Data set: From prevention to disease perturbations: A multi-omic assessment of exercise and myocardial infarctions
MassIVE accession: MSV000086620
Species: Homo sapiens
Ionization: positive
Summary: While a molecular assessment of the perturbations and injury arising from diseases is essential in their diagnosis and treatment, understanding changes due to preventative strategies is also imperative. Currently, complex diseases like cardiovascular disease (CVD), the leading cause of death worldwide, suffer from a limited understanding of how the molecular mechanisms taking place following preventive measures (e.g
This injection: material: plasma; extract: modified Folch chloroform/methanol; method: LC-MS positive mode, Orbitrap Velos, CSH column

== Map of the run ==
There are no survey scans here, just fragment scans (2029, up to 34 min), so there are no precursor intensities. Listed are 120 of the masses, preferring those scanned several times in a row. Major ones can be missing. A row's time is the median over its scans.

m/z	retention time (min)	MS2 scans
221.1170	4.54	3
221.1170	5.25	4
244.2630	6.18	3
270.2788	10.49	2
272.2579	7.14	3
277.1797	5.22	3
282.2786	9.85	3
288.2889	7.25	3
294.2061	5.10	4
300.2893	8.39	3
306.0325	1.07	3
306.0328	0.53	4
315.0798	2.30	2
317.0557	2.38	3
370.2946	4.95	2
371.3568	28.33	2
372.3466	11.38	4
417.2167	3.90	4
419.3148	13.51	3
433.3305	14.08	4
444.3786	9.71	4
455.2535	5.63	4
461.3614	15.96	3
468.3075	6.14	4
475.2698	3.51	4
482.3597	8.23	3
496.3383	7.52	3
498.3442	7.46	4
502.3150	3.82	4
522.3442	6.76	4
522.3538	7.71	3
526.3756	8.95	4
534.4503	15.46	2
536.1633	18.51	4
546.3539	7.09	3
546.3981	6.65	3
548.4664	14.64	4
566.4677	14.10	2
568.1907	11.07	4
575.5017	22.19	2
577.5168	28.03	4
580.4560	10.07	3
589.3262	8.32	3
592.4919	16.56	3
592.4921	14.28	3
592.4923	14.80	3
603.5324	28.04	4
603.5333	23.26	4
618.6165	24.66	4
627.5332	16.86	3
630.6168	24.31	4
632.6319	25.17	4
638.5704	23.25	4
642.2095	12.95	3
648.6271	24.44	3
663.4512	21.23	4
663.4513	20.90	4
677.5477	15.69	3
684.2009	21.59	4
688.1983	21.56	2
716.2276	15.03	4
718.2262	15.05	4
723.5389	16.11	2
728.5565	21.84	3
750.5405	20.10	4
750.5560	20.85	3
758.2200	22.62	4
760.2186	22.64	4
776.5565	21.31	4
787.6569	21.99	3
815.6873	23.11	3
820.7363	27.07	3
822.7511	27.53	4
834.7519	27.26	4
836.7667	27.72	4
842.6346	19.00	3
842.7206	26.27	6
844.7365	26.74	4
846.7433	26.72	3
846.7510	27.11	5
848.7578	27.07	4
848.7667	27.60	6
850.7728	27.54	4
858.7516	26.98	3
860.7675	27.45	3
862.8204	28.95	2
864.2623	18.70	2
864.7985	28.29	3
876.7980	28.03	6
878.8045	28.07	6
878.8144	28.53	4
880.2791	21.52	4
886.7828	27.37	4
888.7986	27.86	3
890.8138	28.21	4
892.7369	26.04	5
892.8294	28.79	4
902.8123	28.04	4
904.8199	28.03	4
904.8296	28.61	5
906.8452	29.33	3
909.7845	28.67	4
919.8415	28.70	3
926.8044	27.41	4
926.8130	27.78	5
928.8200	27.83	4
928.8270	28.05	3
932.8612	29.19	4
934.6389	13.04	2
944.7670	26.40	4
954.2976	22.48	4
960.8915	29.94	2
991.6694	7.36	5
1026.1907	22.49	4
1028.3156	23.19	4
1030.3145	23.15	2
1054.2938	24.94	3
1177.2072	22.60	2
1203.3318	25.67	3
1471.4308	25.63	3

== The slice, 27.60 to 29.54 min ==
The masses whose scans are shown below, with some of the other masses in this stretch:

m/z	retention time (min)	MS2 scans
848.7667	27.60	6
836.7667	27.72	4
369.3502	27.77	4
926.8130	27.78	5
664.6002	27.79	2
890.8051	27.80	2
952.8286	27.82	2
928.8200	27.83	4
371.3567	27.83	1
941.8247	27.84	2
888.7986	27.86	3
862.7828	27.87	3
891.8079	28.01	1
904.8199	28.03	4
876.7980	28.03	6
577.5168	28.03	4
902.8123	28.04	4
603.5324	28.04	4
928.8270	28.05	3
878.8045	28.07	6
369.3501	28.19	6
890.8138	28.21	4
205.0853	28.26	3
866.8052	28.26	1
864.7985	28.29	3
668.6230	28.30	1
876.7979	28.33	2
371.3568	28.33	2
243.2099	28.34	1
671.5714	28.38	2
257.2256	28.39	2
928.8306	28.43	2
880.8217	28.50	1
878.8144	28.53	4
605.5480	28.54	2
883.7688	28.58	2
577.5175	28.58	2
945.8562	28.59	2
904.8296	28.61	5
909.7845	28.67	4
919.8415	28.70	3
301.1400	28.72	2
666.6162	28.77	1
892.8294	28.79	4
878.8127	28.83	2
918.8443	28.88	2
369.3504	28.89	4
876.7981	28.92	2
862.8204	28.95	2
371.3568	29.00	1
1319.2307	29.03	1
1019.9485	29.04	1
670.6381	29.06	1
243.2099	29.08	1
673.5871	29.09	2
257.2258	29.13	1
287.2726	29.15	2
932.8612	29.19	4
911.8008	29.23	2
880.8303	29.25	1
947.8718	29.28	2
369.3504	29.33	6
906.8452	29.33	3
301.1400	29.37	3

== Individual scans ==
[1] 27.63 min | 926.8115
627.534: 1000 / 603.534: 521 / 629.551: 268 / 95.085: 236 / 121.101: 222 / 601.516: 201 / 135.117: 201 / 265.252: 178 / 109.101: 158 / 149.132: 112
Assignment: Lipid: TG 56:5 (C59H104O6, [M+NH4]+).
Peak formulas, by exact mass:
- m/z 629.551 C41H73O4+
- m/z 627.534 C41H71O4+
- m/z 603.534 C39H71O4+
- m/z 601.516 C39H69O4+
- m/z 265.252 C18H33O+
- m/z 149.132 C11H17+
- m/z 135.117 C10H15+
- m/z 121.101 C9H13+
- m/z 109.101 C8H13+
- m/z 95.085 C7H11+

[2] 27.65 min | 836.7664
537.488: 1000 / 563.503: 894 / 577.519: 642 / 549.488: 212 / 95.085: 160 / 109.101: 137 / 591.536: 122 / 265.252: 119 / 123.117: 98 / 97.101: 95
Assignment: triacylglycerol; TG 49:1; C52H98O6; [M+NH4]+.
Peak formulas, by exact mass:
- m/z 591.536 C38H71O4+
- m/z 577.519 C37H69O4+
- m/z 563.503 C36H67O4+
- m/z 549.488 C35H65O4+
- m/z 537.488 C34H65O4+
- m/z 265.252 C18H33O+
- m/z 123.117 C9H15+
- m/z 109.101 C8H13+
- m/z 97.101 C7H13+
- m/z 95.085 C7H11+

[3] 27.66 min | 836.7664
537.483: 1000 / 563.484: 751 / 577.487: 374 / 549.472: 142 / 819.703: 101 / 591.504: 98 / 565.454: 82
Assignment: Best ion formula, uncertain: C52H102NO6+. Much of the strong signal is not assigned to this ion.

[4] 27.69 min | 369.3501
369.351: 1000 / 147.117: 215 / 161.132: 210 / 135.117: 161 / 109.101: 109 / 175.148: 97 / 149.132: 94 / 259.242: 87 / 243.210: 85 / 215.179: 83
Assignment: Composition C27H45+; not identified further. Class: Steroids and steroid derivatives.
Peak formulas, by exact mass:
- m/z 369.351 precursor
- m/z 259.242 C19H31+
- m/z 243.210 C18H27+
- m/z 215.179 C16H23+
- m/z 175.148 C13H19+
- m/z 161.132 C12H17+
- m/z 149.132 C11H17+
- m/z 147.117 C11H15+
- m/z 135.117 C10H15+
- m/z 109.101 C8H13+

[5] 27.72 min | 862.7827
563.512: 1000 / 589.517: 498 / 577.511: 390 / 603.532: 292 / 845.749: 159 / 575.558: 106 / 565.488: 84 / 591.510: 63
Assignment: Best ion formula, uncertain: C54H104NO6+.

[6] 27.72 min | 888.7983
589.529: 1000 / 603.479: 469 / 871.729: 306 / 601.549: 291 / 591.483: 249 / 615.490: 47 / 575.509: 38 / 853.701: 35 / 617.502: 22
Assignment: Composition C56H106NO6+; not identified further.

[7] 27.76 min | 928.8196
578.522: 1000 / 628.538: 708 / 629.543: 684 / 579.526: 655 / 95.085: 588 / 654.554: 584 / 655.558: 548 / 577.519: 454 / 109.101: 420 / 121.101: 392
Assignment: Best ion formula, uncertain: C59H108NO6+. Class: Glycerolipids. The selected precursor is its M+2 isotope peak.

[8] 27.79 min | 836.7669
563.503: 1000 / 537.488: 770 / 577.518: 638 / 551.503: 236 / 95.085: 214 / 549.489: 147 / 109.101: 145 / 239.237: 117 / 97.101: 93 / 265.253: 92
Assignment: Lipid: TG 49:1 (C52H98O6, [M+NH4]+).
Peak formulas, by exact mass:
- m/z 577.518 C37H69O4+
- m/z 563.503 C36H67O4+
- m/z 551.503 C35H67O4+
- m/z 537.488 C34H65O4+
- m/z 265.253 C18H33O+
- m/z 239.237 C16H31O+
- m/z 109.101 C8H13+
- m/z 97.101 C7H13+
- m/z 95.085 C7H11+

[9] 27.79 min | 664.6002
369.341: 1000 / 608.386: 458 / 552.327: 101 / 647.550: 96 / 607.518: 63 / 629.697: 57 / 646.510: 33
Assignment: Composition C45H78NO2+; not identified further. Another ion of the same compound would help confirm this.

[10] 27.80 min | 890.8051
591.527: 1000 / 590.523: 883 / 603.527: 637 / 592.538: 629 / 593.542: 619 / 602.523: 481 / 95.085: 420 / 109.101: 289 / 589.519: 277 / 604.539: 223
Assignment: Best ion formula, uncertain: C56H106NO6+. The selected precursor is its M+2 isotope peak.

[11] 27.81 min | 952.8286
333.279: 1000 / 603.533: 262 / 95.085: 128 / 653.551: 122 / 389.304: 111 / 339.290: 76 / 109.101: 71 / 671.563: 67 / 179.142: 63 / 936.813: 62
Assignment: Lipid: TG 58:6 (C61H106O6, [M+NH4]+).
Peak formulas, by exact mass:
- m/z 653.551 C43H73O4+
- m/z 603.533 C39H71O4+
- m/z 389.304 C25H41O3+
- m/z 339.290 C21H39O3+
- m/z 333.279 C22H37O2+
- m/z 179.142 C12H19O+
- m/z 109.101 C8H13+
- m/z 95.085 C7H11+

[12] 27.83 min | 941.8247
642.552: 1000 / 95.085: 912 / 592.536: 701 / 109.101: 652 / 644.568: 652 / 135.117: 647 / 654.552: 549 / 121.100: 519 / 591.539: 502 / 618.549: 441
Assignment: Composition C59H109N2O6+; not identified further. Another ion of the same compound would help confirm this.
Peak formulas, by exact mass:
- m/z 591.539 C41H69NO+•
- m/z 135.117 C10H15+
- m/z 121.100 C9H13+
- m/z 109.101 C8H13+
- m/z 95.085 C7H11+

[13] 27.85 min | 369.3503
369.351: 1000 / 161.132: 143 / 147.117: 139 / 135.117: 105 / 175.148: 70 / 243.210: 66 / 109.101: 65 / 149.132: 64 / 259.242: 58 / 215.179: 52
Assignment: Composition C27H45+; not identified further. Class: Steroids and steroid derivatives.
Peak formulas, by exact mass:
- m/z 369.351 precursor
- m/z 259.242 C19H31+
- m/z 243.210 C18H27+
- m/z 215.179 C16H23+
- m/z 175.148 C13H19+
- m/z 161.132 C12H17+
- m/z 149.132 C11H17+
- m/z 147.117 C11H15+
- m/z 135.117 C10H15+
- m/z 109.101 C8H13+

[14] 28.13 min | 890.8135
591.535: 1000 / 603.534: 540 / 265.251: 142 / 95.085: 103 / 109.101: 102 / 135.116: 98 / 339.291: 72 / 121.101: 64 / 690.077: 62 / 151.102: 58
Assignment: triacylglycerol; TG 53:2; C56H104O6; [M+NH4]+.
Peak formulas, by exact mass:
- m/z 603.534 C39H71O4+
- m/z 591.535 C38H71O4+
- m/z 265.251 C18H33O+
- m/z 135.116 C10H15+
- m/z 121.101 C9H13+
- m/z 109.101 C8H13+
- m/z 95.085 C7H11+

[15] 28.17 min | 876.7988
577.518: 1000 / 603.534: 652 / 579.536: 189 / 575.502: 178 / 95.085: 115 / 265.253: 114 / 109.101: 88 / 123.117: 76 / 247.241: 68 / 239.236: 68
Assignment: [M+NH4]+ of TG 52:2, C55H102O6 (rule-based lipid annotation).
Peak formulas, by exact mass:
- m/z 603.534 C39H71O4+
- m/z 579.536 C37H71O4+
- m/z 577.518 C37H69O4+
- m/z 575.502 C37H67O4+
- m/z 265.253 C18H33O+
- m/z 239.236 C16H31O+
- m/z 123.117 C9H15+
- m/z 109.101 C8H13+
- m/z 95.085 C7H11+

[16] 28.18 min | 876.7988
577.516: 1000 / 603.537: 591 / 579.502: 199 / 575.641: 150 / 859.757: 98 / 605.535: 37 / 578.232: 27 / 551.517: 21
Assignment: Lipid: TG 52:2 (C55H102O6, [M+NH4]+).
Peak formulas, by exact mass:
- m/z 577.516 C37H69O4+

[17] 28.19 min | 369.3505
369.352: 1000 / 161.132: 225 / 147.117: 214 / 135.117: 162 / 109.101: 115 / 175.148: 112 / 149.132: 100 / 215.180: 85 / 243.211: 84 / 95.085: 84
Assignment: Composition C27H45+; not identified further. Class: Steroids and steroid derivatives.
Peak formulas, by exact mass:
- m/z 369.352 precursor
- m/z 243.211 C18H27+
- m/z 215.180 C16H23+
- m/z 175.148 C13H19+
- m/z 161.132 C12H17+
- m/z 149.132 C11H17+
- m/z 147.117 C11H15+
- m/z 135.117 C10H15+
- m/z 109.101 C8H13+
- m/z 95.085 C7H11+

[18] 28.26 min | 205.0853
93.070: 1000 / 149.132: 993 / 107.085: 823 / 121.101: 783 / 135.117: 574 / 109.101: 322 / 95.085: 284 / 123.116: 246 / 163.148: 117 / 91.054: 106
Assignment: Composition C12H13O3+; not identified further.
Peak formulas, by exact mass:
- m/z 121.101 C9H13+
- m/z 107.085 C8H11+
- m/z 93.070 C7H9+
- m/z 91.054 C7H7+

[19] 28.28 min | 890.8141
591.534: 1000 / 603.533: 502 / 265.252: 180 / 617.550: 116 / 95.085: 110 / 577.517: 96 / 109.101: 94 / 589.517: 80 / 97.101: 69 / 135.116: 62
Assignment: Lipid: TG 53:2 (C56H104O6, [M+NH4]+).
Peak formulas, by exact mass:
- m/z 617.550 C40H73O4+
- m/z 603.533 C39H71O4+
- m/z 591.534 C38H71O4+
- m/z 589.517 C38H69O4+
- m/z 577.517 C37H69O4+
- m/z 265.252 C18H33O+
- m/z 135.116 C10H15+
- m/z 109.101 C8H13+
- m/z 97.101 C7H13+
- m/z 95.085 C7H11+

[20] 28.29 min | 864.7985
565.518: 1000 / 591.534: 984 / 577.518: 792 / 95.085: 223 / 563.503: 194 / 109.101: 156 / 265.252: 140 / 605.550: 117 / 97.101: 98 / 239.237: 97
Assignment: [M+NH4]+ of TG 51:1, C54H102O6 (rule-based lipid annotation). Only the total of carbons and double bonds is known.
Peak formulas, by exact mass:
- m/z 605.550 C39H73O4+
- m/z 591.534 C38H71O4+
- m/z 577.518 C37H69O4+
- m/z 565.518 C36H69O4+
- m/z 563.503 C36H67O4+
- m/z 265.252 C18H33O+
- m/z 239.237 C16H31O+
- m/z 109.101 C8H13+
- m/z 97.101 C7H13+
- m/z 95.085 C7H11+

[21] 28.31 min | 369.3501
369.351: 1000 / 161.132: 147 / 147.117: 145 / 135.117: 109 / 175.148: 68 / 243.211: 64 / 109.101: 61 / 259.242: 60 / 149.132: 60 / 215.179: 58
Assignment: Composition C27H45+; not identified further. Class: Steroids and steroid derivatives.
Peak formulas, by exact mass:
- m/z 369.351 precursor
- m/z 259.242 C19H31+
- m/z 243.211 C18H27+
- m/z 215.179 C16H23+
- m/z 175.148 C13H19+
- m/z 161.132 C12H17+
- m/z 149.132 C11H17+
- m/z 147.117 C11H15+
- m/z 135.117 C10H15+
- m/z 109.101 C8H13+

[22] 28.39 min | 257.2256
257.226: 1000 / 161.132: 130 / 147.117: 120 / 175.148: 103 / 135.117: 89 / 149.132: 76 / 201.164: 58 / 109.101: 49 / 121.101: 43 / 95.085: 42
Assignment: Composition C19H29+; not identified further. Class: Steroids and steroid derivatives.
Peak formulas, by exact mass:
- m/z 257.226 precursor
- m/z 201.164 C15H21+
- m/z 175.148 C13H19+
- m/z 161.132 C12H17+
- m/z 149.132 C11H17+
- m/z 147.117 C11H15+
- m/z 135.117 C10H15+
- m/z 121.101 C9H13+
- m/z 109.101 C8H13+
- m/z 95.085 C7H11+
Chance of each structure:
- Androstane-3,17-diol, CC12CCC3C(CCC4CC(O)CCC43C)C1CCC2O as [M+H-2H2O]+: 0.13
- CC12CCCC1C1CC=C3CC(O)CCC3(C)C1CC2 as [M+H-H2O]+: 0.09
- CC12CCCC=C1CCC1C2CCC2(C)C(O)CCC12 as [M+H-H2O]+: 0.09
- none of these: 0.69

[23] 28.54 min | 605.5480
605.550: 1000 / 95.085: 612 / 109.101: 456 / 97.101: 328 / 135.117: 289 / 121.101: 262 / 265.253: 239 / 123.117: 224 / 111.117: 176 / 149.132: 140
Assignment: Composition C39H73O4+; not identified further. Class: Glycerolipids.
Peak formulas, by exact mass:
- m/z 605.550 precursor
- m/z 265.253 C18H33O+
- m/z 149.132 C11H17+
- m/z 135.117 C10H15+
- m/z 123.117 C9H15+
- m/z 121.101 C9H13+
- m/z 111.117 C8H15+
- m/z 109.101 C8H13+
- m/z 97.101 C7H13+
- m/z 95.085 C7H11+

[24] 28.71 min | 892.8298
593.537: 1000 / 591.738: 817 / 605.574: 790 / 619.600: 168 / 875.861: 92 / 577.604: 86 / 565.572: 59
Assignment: Best ion formula, uncertain: C56H110NO6+. Class: Glycerolipids.
Peak formulas, by exact mass:
- m/z 619.600 C41H79O3+

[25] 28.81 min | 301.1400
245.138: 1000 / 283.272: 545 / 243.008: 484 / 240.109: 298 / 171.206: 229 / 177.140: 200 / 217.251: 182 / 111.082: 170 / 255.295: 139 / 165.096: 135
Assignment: Best ion formula, uncertain: C16H22NaO4+. This scan alone may not settle the call.

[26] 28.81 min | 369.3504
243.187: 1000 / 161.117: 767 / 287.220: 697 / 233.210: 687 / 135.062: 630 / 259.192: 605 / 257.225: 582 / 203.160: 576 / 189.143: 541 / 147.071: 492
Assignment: Composition C27H45+; not identified further. This scan alone may not settle the call. Much of the strong signal is not assigned to this ion.

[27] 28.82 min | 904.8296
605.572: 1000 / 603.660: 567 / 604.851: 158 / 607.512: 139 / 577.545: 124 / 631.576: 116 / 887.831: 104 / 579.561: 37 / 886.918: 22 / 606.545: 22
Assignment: Best ion formula, uncertain: C57H110NO6+.
Peak formulas, by exact mass:
- m/z 887.831 C57H109NO5+•

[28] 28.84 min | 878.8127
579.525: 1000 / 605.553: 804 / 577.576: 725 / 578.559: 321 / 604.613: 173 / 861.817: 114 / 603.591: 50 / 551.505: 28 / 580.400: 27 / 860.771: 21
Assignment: [M+NH4]+ of TG 52:1, C55H104O6 (rule-based lipid annotation).

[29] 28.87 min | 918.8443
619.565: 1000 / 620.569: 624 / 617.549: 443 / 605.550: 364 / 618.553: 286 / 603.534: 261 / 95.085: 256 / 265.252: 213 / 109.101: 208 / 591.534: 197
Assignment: [M+NH4]+ of TG 55:2, C58H108O6 (rule-based lipid annotation).
Peak formulas, by exact mass:
- m/z 619.565 C40H75O4+
- m/z 617.549 C40H73O4+
- m/z 605.550 C39H73O4+
- m/z 603.534 C39H71O4+
- m/z 591.534 C38H71O4+
- m/z 265.252 C18H33O+
- m/z 109.101 C8H13+
- m/z 95.085 C7H11+

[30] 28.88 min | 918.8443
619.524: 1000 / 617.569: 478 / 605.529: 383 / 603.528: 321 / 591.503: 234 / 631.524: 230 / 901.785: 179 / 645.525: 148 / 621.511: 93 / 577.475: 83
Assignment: Composition C58H112NO6+; not identified further.

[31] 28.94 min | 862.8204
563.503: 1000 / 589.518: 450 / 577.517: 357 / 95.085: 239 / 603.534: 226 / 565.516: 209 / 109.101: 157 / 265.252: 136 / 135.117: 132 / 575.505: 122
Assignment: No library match. No formula scored well. Small ions: 135.117 C10H15+, 109.101 C8H13+, 95.085 C7H11+.

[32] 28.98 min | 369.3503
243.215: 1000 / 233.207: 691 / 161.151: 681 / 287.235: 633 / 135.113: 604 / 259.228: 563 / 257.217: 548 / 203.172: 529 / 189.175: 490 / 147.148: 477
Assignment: Best ion formula, uncertain: C27H45+. This scan alone may not settle the call. Much of the strong signal is not assigned to this ion.

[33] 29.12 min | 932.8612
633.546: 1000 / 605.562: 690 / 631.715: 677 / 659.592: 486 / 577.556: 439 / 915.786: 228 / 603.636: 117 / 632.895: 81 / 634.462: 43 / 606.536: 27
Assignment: Best ion formula, uncertain: C59H114NO6+.

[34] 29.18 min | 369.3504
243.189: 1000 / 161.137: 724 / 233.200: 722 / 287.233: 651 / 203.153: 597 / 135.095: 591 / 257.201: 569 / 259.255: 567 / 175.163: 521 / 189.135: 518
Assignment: Best ion formula, uncertain: C27H45+. This scan alone may not settle the call. Much of the strong signal is not assigned to this ion.

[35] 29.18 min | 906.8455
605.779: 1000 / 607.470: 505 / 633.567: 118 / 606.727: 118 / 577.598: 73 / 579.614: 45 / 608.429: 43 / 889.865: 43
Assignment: Best ion formula, uncertain: C57H112NO6+. This scan alone may not settle the call.

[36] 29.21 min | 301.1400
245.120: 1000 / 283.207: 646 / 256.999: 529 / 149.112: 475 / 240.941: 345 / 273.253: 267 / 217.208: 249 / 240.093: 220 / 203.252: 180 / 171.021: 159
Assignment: Best ion formula, uncertain: C16H22NaO4+. This scan alone may not settle the call.

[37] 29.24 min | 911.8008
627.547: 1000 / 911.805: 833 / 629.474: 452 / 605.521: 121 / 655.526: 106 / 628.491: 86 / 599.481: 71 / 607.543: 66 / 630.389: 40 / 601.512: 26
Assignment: Composition C57H108NaO6+; not identified further. This scan alone may not settle the call.

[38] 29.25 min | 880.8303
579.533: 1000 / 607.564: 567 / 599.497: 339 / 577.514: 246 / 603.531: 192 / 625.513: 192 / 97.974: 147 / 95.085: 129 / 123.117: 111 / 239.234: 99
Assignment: triacylglycerol; TG 52:0; C55H106O6; [M+NH4]+.
Peak formulas, by exact mass:
- m/z 607.564 C39H75O4+
- m/z 579.533 C37H71O4+
- m/z 123.117 C9H15+
- m/z 95.085 C7H11+

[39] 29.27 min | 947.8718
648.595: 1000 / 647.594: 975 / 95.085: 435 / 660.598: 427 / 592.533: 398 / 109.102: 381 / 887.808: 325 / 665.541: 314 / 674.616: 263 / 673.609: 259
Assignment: Best ion formula, uncertain: C59H115N2O6+. This scan alone may not settle the call.

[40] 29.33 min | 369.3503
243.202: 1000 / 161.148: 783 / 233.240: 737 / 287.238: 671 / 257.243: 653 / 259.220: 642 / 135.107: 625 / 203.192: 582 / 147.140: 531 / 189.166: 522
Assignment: Best ion formula, uncertain: C27H45+. This scan alone may not settle the call. Much of the strong signal is not assigned to this ion.

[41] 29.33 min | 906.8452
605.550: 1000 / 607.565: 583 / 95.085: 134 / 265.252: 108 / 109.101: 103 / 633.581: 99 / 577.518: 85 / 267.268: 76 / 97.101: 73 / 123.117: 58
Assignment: triacylglycerol; TG 54:1; C57H108O6; [M+NH4]+.
Peak formulas, by exact mass:
- m/z 633.581 C41H77O4+
- m/z 607.565 C39H75O4+
- m/z 605.550 C39H73O4+
- m/z 577.518 C37H69O4+
- m/z 267.268 C18H35O+
- m/z 265.252 C18H33O+
- m/z 123.117 C9H15+
- m/z 109.101 C8H13+
- m/z 97.101 C7H13+
- m/z 95.085 C7H11+

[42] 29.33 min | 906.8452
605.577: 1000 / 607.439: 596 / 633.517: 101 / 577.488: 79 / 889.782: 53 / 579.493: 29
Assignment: Composition C57H112NO6+; not identified further. This scan alone may not settle the call.

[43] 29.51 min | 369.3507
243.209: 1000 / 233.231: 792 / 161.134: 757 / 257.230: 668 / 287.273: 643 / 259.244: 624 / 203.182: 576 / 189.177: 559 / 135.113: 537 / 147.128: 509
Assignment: Composition C27H45+; not identified further. Much of the strong signal is not assigned to this ion.

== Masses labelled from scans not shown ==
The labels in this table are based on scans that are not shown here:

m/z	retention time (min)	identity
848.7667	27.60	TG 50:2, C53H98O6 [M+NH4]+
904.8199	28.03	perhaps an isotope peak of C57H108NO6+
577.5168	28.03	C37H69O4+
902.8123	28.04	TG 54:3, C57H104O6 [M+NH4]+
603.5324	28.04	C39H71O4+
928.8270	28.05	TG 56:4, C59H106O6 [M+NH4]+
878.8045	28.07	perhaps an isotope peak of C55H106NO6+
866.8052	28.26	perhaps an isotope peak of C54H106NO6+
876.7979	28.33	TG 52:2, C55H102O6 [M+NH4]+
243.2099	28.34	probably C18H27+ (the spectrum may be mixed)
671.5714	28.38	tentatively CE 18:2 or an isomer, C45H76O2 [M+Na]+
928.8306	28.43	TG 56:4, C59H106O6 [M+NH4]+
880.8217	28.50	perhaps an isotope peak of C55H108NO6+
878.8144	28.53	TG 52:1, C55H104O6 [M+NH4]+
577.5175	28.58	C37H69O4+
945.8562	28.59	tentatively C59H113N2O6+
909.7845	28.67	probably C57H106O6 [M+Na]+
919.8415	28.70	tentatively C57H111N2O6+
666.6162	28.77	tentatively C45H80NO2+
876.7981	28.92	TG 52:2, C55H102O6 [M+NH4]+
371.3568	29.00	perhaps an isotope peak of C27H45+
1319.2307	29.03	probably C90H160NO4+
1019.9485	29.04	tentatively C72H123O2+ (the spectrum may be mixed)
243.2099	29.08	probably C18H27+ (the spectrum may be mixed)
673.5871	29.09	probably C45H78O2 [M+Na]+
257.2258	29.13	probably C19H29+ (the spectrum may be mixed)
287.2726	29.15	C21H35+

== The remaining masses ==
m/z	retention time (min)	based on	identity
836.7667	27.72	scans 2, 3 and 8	TG 49:1, C52H98O6 [M+NH4]+
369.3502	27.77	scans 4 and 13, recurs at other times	C27H45+ (perhaps background, or a peak's tail)
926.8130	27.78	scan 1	TG 56:5, C59H104O6 [M+NH4]+
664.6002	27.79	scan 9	probably C45H78NO2+
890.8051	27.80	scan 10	perhaps an isotope peak of C56H106NO6+
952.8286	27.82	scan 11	TG 58:6, C61H106O6 [M+NH4]+
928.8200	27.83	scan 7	perhaps an isotope peak of C59H108NO6+
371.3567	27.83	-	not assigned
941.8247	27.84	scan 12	probably C59H109N2O6+
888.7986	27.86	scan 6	probably C56H106NO6+
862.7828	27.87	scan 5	tentatively C54H104NO6+
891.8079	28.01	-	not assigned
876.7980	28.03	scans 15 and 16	TG 52:2, C55H102O6 [M+NH4]+
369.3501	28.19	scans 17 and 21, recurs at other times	C27H45+ (perhaps background, or a peak's tail)
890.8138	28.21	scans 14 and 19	TG 53:2, C56H104O6 [M+NH4]+
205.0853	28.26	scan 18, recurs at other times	C12H13O3+ (perhaps background, or a peak's tail)
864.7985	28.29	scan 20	TG 51:1, C54H102O6 [M+NH4]+
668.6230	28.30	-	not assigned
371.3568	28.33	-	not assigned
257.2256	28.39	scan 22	C19H29+
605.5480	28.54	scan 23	C39H73O4+
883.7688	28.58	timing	probably [M+Na]+ of the molecule that gives 878.8144 (TG 52:1)
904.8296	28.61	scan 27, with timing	probably [M+NH4]+ of the molecule that gives 909.7845 (C57H106O6)
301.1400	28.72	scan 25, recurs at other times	tentatively C16H22NaO4+ (perhaps background, or a peak's tail)
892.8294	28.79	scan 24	tentatively C56H110NO6+
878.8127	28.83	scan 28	TG 52:1, C55H104O6 [M+NH4]+
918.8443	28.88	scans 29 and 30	TG 55:2, C58H108O6 [M+NH4]+
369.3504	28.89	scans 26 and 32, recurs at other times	probably C27H45+ (the spectrum may be mixed) (perhaps background, or a peak's tail)
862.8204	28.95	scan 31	not assigned
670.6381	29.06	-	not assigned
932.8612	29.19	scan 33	tentatively C59H114NO6+
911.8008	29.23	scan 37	probably C57H108NaO6+
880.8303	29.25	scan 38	TG 52:0, C55H106O6 [M+NH4]+
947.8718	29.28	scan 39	tentatively C59H115N2O6+
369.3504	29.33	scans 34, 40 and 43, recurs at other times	tentatively C27H45+ (the spectrum may be mixed) (perhaps background, or a peak's tail)
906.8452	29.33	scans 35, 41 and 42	TG 54:1, C57H108O6 [M+NH4]+
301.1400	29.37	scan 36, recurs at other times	tentatively C16H22NaO4+ (perhaps background, or a peak's tail)

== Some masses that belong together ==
- At 28.53 min, 2 masses probably come from one molecule, TG 52:1 (C55H104O6): 878.8144 [M+NH4]+ and 883.7688 [M+Na]+.
- At 28.67 min, 2 masses probably come from one molecule, C57H106O6: 909.7845 [M+Na]+ and 904.8296 [M+NH4]+.